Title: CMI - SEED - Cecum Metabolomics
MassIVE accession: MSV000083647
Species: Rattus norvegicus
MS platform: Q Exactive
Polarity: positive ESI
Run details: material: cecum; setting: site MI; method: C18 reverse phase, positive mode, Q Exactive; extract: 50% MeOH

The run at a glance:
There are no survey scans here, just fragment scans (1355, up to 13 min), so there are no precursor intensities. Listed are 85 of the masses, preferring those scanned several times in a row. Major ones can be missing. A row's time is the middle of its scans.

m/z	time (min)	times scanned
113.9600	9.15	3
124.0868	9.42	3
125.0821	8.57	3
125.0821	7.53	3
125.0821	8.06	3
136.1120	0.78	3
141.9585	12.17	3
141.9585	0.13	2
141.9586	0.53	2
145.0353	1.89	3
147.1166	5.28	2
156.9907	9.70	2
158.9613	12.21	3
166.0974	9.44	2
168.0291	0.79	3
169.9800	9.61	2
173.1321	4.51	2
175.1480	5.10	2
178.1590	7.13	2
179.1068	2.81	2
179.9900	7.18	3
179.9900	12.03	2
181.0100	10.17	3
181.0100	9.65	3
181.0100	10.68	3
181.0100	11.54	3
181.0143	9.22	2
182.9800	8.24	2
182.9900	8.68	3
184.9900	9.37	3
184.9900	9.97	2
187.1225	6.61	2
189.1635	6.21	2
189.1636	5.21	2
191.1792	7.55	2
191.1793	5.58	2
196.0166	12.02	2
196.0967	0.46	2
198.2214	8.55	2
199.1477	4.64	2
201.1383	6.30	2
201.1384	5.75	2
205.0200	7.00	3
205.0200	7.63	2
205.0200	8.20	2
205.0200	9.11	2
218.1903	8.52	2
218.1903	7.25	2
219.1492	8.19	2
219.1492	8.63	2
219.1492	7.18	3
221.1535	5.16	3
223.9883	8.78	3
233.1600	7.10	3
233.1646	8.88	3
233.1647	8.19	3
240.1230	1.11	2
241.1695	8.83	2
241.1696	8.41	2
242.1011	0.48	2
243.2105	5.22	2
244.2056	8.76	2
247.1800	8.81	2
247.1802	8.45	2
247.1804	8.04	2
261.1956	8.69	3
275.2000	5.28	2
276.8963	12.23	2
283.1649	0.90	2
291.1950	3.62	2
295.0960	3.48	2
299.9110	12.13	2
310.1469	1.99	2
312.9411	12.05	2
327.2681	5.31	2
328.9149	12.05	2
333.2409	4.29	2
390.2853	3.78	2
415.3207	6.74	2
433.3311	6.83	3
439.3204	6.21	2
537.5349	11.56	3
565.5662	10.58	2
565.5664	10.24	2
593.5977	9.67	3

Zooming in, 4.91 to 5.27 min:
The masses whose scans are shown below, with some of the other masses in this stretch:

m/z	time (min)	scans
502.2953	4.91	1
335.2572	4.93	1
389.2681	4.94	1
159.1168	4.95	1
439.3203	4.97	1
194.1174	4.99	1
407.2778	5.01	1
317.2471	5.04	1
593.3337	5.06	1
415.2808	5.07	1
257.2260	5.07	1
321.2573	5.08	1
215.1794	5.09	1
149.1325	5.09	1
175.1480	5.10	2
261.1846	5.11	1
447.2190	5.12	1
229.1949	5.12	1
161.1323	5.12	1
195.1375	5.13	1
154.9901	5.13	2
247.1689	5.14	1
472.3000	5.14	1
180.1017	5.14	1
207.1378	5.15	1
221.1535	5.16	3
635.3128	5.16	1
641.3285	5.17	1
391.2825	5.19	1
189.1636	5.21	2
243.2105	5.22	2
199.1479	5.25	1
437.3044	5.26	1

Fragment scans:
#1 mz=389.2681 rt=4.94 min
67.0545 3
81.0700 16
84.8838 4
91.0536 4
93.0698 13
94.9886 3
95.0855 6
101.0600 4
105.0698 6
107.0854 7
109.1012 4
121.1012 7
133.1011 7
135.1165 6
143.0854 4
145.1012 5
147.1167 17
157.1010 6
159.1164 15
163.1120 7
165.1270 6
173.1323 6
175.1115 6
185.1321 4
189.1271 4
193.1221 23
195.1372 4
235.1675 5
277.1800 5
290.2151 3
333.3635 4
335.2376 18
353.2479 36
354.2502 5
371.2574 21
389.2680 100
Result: Ion C24H37O4+, likely [M+H]+ of C24H36O4; structure open. Likely class: Steroids and steroid derivatives.
Assigned peaks: 67.0545 C5H7+; 81.0700 C6H9+; 91.0536 C7H7+; 93.0698 C7H9+; 95.0855 C7H11+; 101.0600 C5H9O2+; 105.0698 C8H9+; 107.0854 C8H11+; 109.1012 C8H13+; 121.1012 C9H13+; 133.1011 C10H13+; 135.1165 C10H15+; 143.0854 C11H11+; 145.1012 C11H13+; 147.1167 C11H15+; 157.1010 C12H13+; 159.1164 C12H15+; 163.1120 C11H15O+; 165.1270 C11H17O+; 173.1323 C13H17+; 175.1115 C12H15O+; 185.1321 C14H17+; 189.1271 C13H17O+; 193.1221 C12H17O2+; 195.1372 C12H19O2+; 277.1800 C17H25O3+; 335.2376 C24H31O+ (3 H2O lost); 353.2479 C24H33O2+ (2 H2O lost); 371.2574 C24H35O3+ (H2O lost); 389.2680 precursor
Possible structures (probability): 3beta-Hydroxy-7-oxochol-5-en-24-oic Acid, CC(CCC(=O)O)C1CCC2C3C(=O)C=C4CC(O)CCC4(C)C3CCC12C as [M+H]+ 0.22; 3beta-Hydroxy-11-oxo-5beta-chol-8-en-24-oic Acid, CC(CCC(=O)O)C1CCC2C3=C(C(=O)CC21C)C1(C)CCC(O)CC1CC3 as [M+H]+ 0.17; CC(CCC(=O)O)C1CCC2C3C(=O)C(O)C4CC(O)CCC4(C)C3CCC12C as [M+H-H2O]+ 0.07; 3,6-Diketocholanic acid, CC(CCC(=O)O)C1CCC2C3CC(=O)C4CC(=O)CCC4(C)C3CCC12C as [M+H]+ 0.06; 3beta-Hydroxy-19-oxochol-5-en-24-oic Acid, CC(CCC(=O)O)C1CCC2C3CC=C4CC(O)CCC4(C=O)C3CCC12C as [M+H]+ 0.03; not listed 0.45

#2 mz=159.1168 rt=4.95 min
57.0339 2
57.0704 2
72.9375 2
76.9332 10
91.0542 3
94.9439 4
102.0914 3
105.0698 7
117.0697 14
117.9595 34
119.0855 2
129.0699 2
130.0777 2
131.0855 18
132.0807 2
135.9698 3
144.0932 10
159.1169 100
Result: The ion is C12H15+. A better scan would help confirm this.

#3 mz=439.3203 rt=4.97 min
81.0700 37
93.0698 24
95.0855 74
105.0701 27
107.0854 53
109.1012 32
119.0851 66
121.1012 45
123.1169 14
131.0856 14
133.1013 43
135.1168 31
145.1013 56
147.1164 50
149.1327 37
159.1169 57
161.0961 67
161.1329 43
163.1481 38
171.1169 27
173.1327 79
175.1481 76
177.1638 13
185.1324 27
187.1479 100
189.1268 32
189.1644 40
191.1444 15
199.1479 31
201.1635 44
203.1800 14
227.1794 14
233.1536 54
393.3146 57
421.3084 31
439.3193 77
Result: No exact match. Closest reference: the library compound, CC(=CCCC(C)C1CCC2(C)C3=CCC4C(C)(C)C(=O)CCC4(C)C3CCC12C)C(=O)O ([M+H]+ 455.3520), shifted by -16.0313 (-CH4). Formula C29H42O3, [M+H]+. The link is tentative.
Assigned peaks: 81.0700 C6H9+; 93.0698 C7H9+; 95.0855 C7H11+; 105.0701 C8H9+; 107.0854 C8H11+; 109.1012 C8H13+; 119.0851 C9H11+; 121.1012 C9H13+; 123.1169 C9H15+; 131.0856 C10H11+; 133.1013 C10H13+; 135.1168 C10H15+; 145.1013 C11H13+; 147.1164 C11H15+; 149.1327 C11H17+; 159.1169 C12H15+; 161.0961 C11H13O+; 161.1329 C12H17+; 163.1481 C12H19+; 171.1169 C13H15+; 173.1327 C13H17+; 175.1481 C13H19+; 185.1324 C14H17+; 187.1479 C14H19+; 189.1268 C13H17O+; 189.1644 C14H21+; 199.1479 C15H19+; 201.1635 C15H21+; 203.1800 C15H23+; 233.1536 C15H21O2+; 421.3084 C29H41O2+ (H2O lost); 439.3193 precursor

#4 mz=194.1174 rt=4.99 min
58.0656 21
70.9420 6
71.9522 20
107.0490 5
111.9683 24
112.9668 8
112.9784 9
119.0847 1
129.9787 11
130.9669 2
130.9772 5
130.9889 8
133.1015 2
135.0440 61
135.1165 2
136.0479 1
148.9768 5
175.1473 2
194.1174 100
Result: Ion C11H16NO2+, likely [M]+ of C11H16NO2; structure open.
Assigned peaks: 58.0656 C3H8N+; 107.0490 C7H7O+ (C4H9NO lost); 135.0440 C8H7O2+ (C3H9N lost); 194.1174 precursor
Possible structures for C11H16NO2 [M]+ (probability): (4-carboxyphenyl)methyl-trimethylazanium, C[N+](C)(C)Cc1ccc(C(=O)O)cc1 0.53; not listed 0.47

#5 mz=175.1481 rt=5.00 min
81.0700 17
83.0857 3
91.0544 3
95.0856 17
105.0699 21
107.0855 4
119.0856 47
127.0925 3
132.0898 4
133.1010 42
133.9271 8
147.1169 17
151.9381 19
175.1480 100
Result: The ion is C13H19+.
Assigned peaks: 81.0700 C6H9+ (C7H10 lost); 83.0857 C6H11+ (C7H8 lost); 91.0544 C7H7+ (C6H12 lost); 95.0856 C7H11+ (C6H8 lost); 105.0699 C8H9+ (C5H10 lost); 107.0855 C8H11+ (C5H8 lost); 119.0856 C9H11+ (C4H8 lost); 133.1010 C10H13+ (C3H6 lost); 147.1169 C11H15+ (C2H4 lost); 175.1480 precursor

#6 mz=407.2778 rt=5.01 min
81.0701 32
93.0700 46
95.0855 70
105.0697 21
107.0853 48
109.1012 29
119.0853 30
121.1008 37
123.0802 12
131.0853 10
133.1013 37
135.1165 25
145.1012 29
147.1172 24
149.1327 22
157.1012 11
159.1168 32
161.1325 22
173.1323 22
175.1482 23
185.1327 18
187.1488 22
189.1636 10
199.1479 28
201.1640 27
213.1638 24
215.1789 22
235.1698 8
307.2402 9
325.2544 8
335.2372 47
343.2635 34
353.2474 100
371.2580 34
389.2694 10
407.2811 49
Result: Ion C24H39O5+, likely [M+H]+ of C24H38O5; structure open. Likely class: Steroids and steroid derivatives.
Assigned peaks: 81.0701 C6H9+; 93.0700 C7H9+; 95.0855 C7H11+; 105.0697 C8H9+; 107.0853 C8H11+; 109.1012 C8H13+; 119.0853 C9H11+; 121.1008 C9H13+; 123.0802 C8H11O+; 131.0853 C10H11+; 133.1013 C10H13+; 135.1165 C10H15+; 145.1012 C11H13+; 147.1172 C11H15+; 149.1327 C11H17+; 157.1012 C12H13+; 159.1168 C12H15+; 161.1325 C12H17+; 173.1323 C13H17+; 175.1482 C13H19+; 185.1327 C14H17+; 187.1488 C14H19+; 189.1636 C14H21+; 199.1479 C15H19+; 201.1640 C15H21+; 213.1638 C16H21+; 215.1789 C16H23+; 235.1698 C15H23O2+; 335.2372 C24H31O+; 343.2635 C23H35O2+ (CH2O2 + H2O lost); 353.2474 C24H33O2+ (3 H2O lost); 371.2580 C24H35O3+ (2 H2O lost); 389.2694 C24H37O4+ (H2O lost); 407.2811 precursor
Possible structures for C24H38O5 [M+H]+ (probability): CC(CCC(=O)O)C1CCC2C3C(=O)C(O)C4CC(O)CCC4(C)C3CCC12C 0.14; 3alpha,12beta-Dihydroxy-11-oxo-5beta-cholan-24-oic Acid, CC(CCC(=O)O)C1CCC2C3CCC4CC(O)CCC4(C)C3C(=O)C(O)C12C 0.06; 7-Ketodeoxycholic acid, CC(CCC(=O)O)C1CCC2C3C(=O)CC4CC(O)CCC4(C)C3CC(O)C12C 0.04; CC(CCC(=O)O)C1CCC2C3CCC4CC(O)CCC4(C)C3CC(=O)OC12C 0.04; not listed 0.72

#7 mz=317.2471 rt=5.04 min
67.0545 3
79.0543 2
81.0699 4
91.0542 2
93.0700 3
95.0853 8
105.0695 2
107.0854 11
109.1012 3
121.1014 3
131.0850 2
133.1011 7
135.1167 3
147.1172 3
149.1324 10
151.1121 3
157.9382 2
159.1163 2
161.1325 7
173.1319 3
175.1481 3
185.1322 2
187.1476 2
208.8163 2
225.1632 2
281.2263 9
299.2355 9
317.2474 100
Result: The ion is C21H33O2+. Likely class: Steroids and steroid derivatives.
Assigned peaks: 67.0545 C5H7+; 79.0543 C6H7+; 81.0699 C6H9+; 91.0542 C7H7+; 93.0700 C7H9+; 95.0853 C7H11+; 105.0695 C8H9+; 107.0854 C8H11+; 109.1012 C8H13+; 121.1014 C9H13+; 131.0850 C10H11+; 133.1011 C10H13+; 135.1167 C10H15+; 147.1172 C11H15+; 149.1324 C11H17+; 151.1121 C10H15O+; 159.1163 C12H15+; 161.1325 C12H17+; 173.1319 C13H17+; 175.1481 C13H19+; 185.1322 C14H17+; 187.1476 C14H19+; 281.2263 C21H29+ (2 H2O lost); 317.2474 precursor
Possible structures for C21H32O2 [M+H]+ (probability): CC(=O)C1=CCC2C3CCC4CC(O)CCC4(C)C3CCC12C 0.23; CC(=O)C1CC(=O)C2C3CCC4CCCCC4(C)C3CCC12C 0.03; not listed 0.74

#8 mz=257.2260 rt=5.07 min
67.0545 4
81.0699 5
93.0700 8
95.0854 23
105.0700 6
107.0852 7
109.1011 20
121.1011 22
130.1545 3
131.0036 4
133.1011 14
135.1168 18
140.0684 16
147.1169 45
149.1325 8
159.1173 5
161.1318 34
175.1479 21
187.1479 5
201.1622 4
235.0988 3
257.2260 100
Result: The ion is C19H29+.
Assigned peaks: 67.0545 C5H7+; 81.0699 C6H9+; 93.0700 C7H9+; 95.0854 C7H11+; 105.0700 C8H9+; 107.0852 C8H11+; 109.1011 C8H13+; 121.1011 C9H13+; 133.1011 C10H13+; 135.1168 C10H15+; 147.1169 C11H15+; 149.1325 C11H17+; 159.1173 C12H15+ (C7H14 lost); 161.1318 C12H17+ (C7H12 lost); 175.1479 C13H19+ (C6H10 lost); 187.1479 C14H19+ (C5H10 lost); 257.2260 precursor
Possible structures (probability): Androstane-3,17-diol, CC12CCC3C(CCC4CC(O)CCC43C)C1CCC2O as [M+H-2H2O]+ 0.16; CC12CCCC1C1CC=C3CC(O)CCC3(C)C1CC2 as [M+H-H2O]+ 0.09; CC12CCCC=C1CCC1C2CCC2(C)C(O)CCC12 as [M+H-H2O]+ 0.09; not listed 0.66

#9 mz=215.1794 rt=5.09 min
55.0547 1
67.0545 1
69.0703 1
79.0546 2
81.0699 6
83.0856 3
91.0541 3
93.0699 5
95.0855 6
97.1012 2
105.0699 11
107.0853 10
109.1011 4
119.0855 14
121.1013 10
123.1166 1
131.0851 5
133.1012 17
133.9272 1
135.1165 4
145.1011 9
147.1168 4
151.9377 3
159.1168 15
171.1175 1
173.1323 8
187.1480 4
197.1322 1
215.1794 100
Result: The ion is C16H23+.
Assigned peaks: 55.0547 C4H7+; 67.0545 C5H7+; 69.0703 C5H9+; 79.0546 C6H7+; 81.0699 C6H9+; 83.0856 C6H11+; 91.0541 C7H7+; 93.0699 C7H9+; 95.0855 C7H11+; 97.1012 C7H13+; 105.0699 C8H9+; 107.0853 C8H11+; 109.1011 C8H13+; 119.0855 C9H11+ (C7H12 lost); 121.1013 C9H13+ (C7H10 lost); 123.1166 C9H15+ (C7H8 lost); 131.0851 C10H11+ (C6H12 lost); 133.1012 C10H13+ (C6H10 lost); 135.1165 C10H15+ (C6H8 lost); 145.1011 C11H13+ (C5H10 lost); 147.1168 C11H15+ (C5H8 lost); 159.1168 C12H15+ (C4H8 lost); 171.1175 C13H15+ (C3H8 lost); 173.1323 C13H17+ (C3H6 lost); 187.1480 C14H19+ (C2H4 lost); 215.1794 precursor

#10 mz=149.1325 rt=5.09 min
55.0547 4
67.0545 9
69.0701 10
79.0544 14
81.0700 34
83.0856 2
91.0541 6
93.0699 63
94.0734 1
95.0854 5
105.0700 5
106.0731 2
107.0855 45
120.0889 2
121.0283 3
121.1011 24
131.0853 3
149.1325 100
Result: The ion is C11H17+.
Assigned peaks: 55.0547 C4H7+ (C7H10 lost); 67.0545 C5H7+ (C6H10 lost); 69.0701 C5H9+ (C6H8 lost); 79.0544 C6H7+ (C5H10 lost); 81.0700 C6H9+ (C5H8 lost); 91.0541 C7H7+ (C4H10 lost); 93.0699 C7H9+ (C4H8 lost); 95.0854 C7H11+ (C4H6 lost); 105.0700 C8H9+ (C3H8 lost); 107.0855 C8H11+ (C3H6 lost); 121.1011 C9H13+ (C2H4 lost); 149.1325 precursor

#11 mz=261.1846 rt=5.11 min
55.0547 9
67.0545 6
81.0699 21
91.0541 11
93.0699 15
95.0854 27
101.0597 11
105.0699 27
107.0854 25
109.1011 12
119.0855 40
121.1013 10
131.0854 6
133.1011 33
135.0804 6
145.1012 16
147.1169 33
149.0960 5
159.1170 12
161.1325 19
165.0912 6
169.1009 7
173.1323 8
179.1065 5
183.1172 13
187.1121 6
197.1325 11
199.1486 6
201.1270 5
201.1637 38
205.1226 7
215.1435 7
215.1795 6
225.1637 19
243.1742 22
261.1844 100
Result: The ion is C17H25O2+.
Assigned peaks: 55.0547 C4H7+; 67.0545 C5H7+; 81.0699 C6H9+; 91.0541 C7H7+; 93.0699 C7H9+; 95.0854 C7H11+; 101.0597 C5H9O2+; 105.0699 C8H9+; 107.0854 C8H11+; 109.1011 C8H13+; 119.0855 C9H11+; 121.1013 C9H13+; 131.0854 C10H11+; 133.1011 C10H13+; 135.0804 C9H11O+; 145.1012 C11H13+; 147.1169 C11H15+; 149.0960 C10H13O+; 159.1170 C12H15+; 161.1325 C12H17+; 165.0912 C10H13O2+ (C7H12 lost); 173.1323 C13H17+ (C4H8O2 lost); 179.1065 C11H15O2+ (C6H10 lost); 183.1172 C14H15+; 187.1121 C13H15O+ (C4H10O lost); 197.1325 C15H17+; 199.1486 C15H19+ (C2H6O2 lost); 201.1270 C14H17O+ (C3H8O lost); 201.1637 C15H21+ (C2H4O2 lost); 205.1226 C13H17O2+ (C4H8 lost); 215.1435 C15H19O+ (C2H6O lost); 215.1795 C16H23+ (CH2O2 lost); 225.1637 C17H21+ (2 H2O lost); 243.1742 C17H23O+ (H2O lost); 261.1844 precursor

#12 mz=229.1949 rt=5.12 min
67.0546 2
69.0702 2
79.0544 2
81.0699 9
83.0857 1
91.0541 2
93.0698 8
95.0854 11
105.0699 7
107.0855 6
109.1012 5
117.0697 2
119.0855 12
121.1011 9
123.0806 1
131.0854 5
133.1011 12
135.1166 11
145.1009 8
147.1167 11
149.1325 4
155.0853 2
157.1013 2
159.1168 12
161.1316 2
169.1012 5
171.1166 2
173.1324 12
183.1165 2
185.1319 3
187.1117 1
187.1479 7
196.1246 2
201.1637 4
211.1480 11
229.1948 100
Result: The ion is C17H25+.
Assigned peaks: 67.0546 C5H7+; 69.0702 C5H9+; 79.0544 C6H7+; 81.0699 C6H9+; 83.0857 C6H11+; 91.0541 C7H7+; 93.0698 C7H9+; 95.0854 C7H11+; 105.0699 C8H9+; 107.0855 C8H11+; 109.1012 C8H13+; 117.0697 C9H9+; 119.0855 C9H11+; 121.1011 C9H13+; 131.0854 C10H11+ (C7H14 lost); 133.1011 C10H13+ (C7H12 lost); 135.1166 C10H15+ (C7H10 lost); 145.1009 C11H13+ (C6H12 lost); 147.1167 C11H15+ (C6H10 lost); 149.1325 C11H17+ (C6H8 lost); 157.1013 C12H13+ (C5H12 lost); 159.1168 C12H15+ (C5H10 lost); 161.1316 C12H17+ (C5H8 lost); 171.1166 C13H15+ (C4H10 lost); 173.1324 C13H17+ (C4H8 lost); 185.1319 C14H17+ (C3H8 lost); 187.1479 C14H19+ (C3H6 lost); 201.1637 C15H21+ (C2H4 lost); 229.1948 precursor

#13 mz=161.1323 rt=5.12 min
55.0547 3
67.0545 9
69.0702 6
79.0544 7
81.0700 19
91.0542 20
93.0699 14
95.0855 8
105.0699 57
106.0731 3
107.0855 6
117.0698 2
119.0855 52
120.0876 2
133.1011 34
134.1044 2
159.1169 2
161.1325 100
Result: The ion is C12H17+.
Assigned peaks: 55.0547 C4H7+; 67.0545 C5H7+ (C7H10 lost); 69.0702 C5H9+ (C7H8 lost); 79.0544 C6H7+ (C6H10 lost); 81.0700 C6H9+ (C6H8 lost); 91.0542 C7H7+ (C5H10 lost); 93.0699 C7H9+ (C5H8 lost); 95.0855 C7H11+ (C5H6 lost); 105.0699 C8H9+ (C4H8 lost); 107.0855 C8H11+ (C4H6 lost); 119.0855 C9H11+ (C3H6 lost); 133.1011 C10H13+ (C2H4 lost); 161.1325 precursor

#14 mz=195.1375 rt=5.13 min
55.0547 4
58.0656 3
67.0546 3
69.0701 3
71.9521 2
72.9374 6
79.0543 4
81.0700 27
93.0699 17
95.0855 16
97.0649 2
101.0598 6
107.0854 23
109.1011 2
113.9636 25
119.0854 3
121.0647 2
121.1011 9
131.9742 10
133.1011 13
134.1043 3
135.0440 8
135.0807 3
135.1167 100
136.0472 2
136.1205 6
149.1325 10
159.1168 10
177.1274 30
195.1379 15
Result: The ion is C12H19O2+. Likely class: Lactones.
Assigned peaks: 81.0700 C6H9+; 93.0699 C7H9+; 95.0855 C7H11+; 101.0598 C5H9O2+ (C7H10 lost); 107.0854 C8H11+ (C4H8O2 lost); 121.1011 C9H13+ (C3H6O2 lost); 133.1011 C10H13+ (C2H6O2 lost); 135.1167 C10H15+ (C2H4O2 lost); 149.1325 C11H17+ (CH2O2 lost); 159.1168 C12H15+ (2 H2O lost); 177.1274 C12H17O+ (H2O lost); 195.1379 precursor

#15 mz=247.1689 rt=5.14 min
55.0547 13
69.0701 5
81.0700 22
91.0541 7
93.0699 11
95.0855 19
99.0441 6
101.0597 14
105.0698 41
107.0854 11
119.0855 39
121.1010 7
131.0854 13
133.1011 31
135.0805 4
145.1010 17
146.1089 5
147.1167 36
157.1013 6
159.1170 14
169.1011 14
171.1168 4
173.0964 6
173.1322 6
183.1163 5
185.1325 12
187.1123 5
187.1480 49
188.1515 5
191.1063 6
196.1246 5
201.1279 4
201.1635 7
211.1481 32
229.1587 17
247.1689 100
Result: The ion is C16H23O2+.
Assigned peaks: 55.0547 C4H7+; 69.0701 C5H9+; 81.0700 C6H9+; 91.0541 C7H7+; 93.0699 C7H9+; 95.0855 C7H11+; 99.0441 C5H7O2+; 101.0597 C5H9O2+; 105.0698 C8H9+; 107.0854 C8H11+; 119.0855 C9H11+; 121.1010 C9H13+; 131.0854 C10H11+; 133.1011 C10H13+; 135.0805 C9H11O+; 145.1010 C11H13+; 146.1089 C11H14+•; 147.1167 C11H15+; 157.1013 C12H13+ (C4H10O2 lost); 159.1170 C12H15+ (C4H8O2 lost); 169.1011 C13H13+; 171.1168 C13H15+ (C3H8O2 lost); 173.0964 C12H13O+ (C4H10O lost); 173.1322 C13H17+ (C3H6O2 lost); 183.1163 C14H15+; 185.1325 C14H17+ (C2H6O2 lost); 187.1123 C13H15O+ (C3H8O lost); 187.1480 C14H19+ (C2H4O2 lost); 191.1063 C12H15O2+ (C4H8 lost); 196.1246 C15H16+•; 201.1279 C14H17O+ (C2H6O lost); 201.1635 C15H21+ (CH2O2 lost); 211.1481 C16H19+ (2 H2O lost); 229.1587 C16H21O+ (H2O lost); 247.1689 precursor

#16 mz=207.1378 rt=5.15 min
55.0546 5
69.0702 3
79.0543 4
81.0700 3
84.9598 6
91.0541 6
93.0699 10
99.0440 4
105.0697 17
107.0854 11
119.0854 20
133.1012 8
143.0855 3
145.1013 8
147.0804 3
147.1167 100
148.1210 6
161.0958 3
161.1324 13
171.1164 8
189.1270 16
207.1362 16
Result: The ion is C13H19O2+.
Assigned peaks: 55.0546 C4H7+; 91.0541 C7H7+; 93.0699 C7H9+; 99.0440 C5H7O2+; 105.0697 C8H9+; 107.0854 C8H11+; 119.0854 C9H11+ (C4H8O2 lost); 133.1012 C10H13+ (C3H6O2 lost); 145.1013 C11H13+ (C2H6O2 lost); 147.1167 C11H15+ (C2H4O2 lost); 161.1324 C12H17+ (CH2O2 lost); 171.1164 C13H15+ (2 H2O lost); 189.1270 C13H17O+ (H2O lost); 207.1362 precursor

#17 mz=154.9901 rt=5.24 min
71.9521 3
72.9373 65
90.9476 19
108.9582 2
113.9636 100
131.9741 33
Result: Likely inorganic or metal-containing ion.

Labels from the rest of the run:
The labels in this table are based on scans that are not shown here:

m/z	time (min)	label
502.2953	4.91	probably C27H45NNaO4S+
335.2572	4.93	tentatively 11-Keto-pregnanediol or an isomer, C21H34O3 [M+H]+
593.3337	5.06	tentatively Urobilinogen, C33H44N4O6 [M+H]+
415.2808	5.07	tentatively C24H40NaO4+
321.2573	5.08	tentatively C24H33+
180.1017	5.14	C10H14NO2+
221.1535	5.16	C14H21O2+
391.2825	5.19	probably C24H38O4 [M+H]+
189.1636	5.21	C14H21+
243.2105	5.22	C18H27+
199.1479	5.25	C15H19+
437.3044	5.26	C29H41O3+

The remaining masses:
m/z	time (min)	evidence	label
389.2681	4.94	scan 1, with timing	probably [M+H-H2O]+ of the molecule that gives 407.2778 (C24H38O5)
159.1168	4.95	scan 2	probably C12H15+
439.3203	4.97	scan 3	probably C29H42O3 [M+H]+
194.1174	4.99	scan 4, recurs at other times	probably C11H16NO2 [M]+ (perhaps background, or a peak's tail)
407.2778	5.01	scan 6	probably C24H38O5 [M+H]+
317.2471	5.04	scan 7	C21H33O2+
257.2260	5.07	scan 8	C19H29+
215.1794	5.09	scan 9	C16H23+
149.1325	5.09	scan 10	C11H17+
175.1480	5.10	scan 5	C13H19+
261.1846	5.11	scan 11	C17H25O2+
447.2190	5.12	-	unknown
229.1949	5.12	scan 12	C17H25+
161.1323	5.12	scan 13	C12H17+
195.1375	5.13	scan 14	C12H19O2+
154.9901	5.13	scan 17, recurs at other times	probably an inorganic or metal-containing ion (perhaps background, or a peak's tail)
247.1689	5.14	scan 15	C16H23O2+
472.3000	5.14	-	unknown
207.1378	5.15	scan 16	C13H19O2+
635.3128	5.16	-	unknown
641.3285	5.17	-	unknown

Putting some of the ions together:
- At 5.01 min, 2 masses probably come from one molecule, C24H38O5: 407.2778 [M+H]+ and 389.2681 [M+H-H2O]+.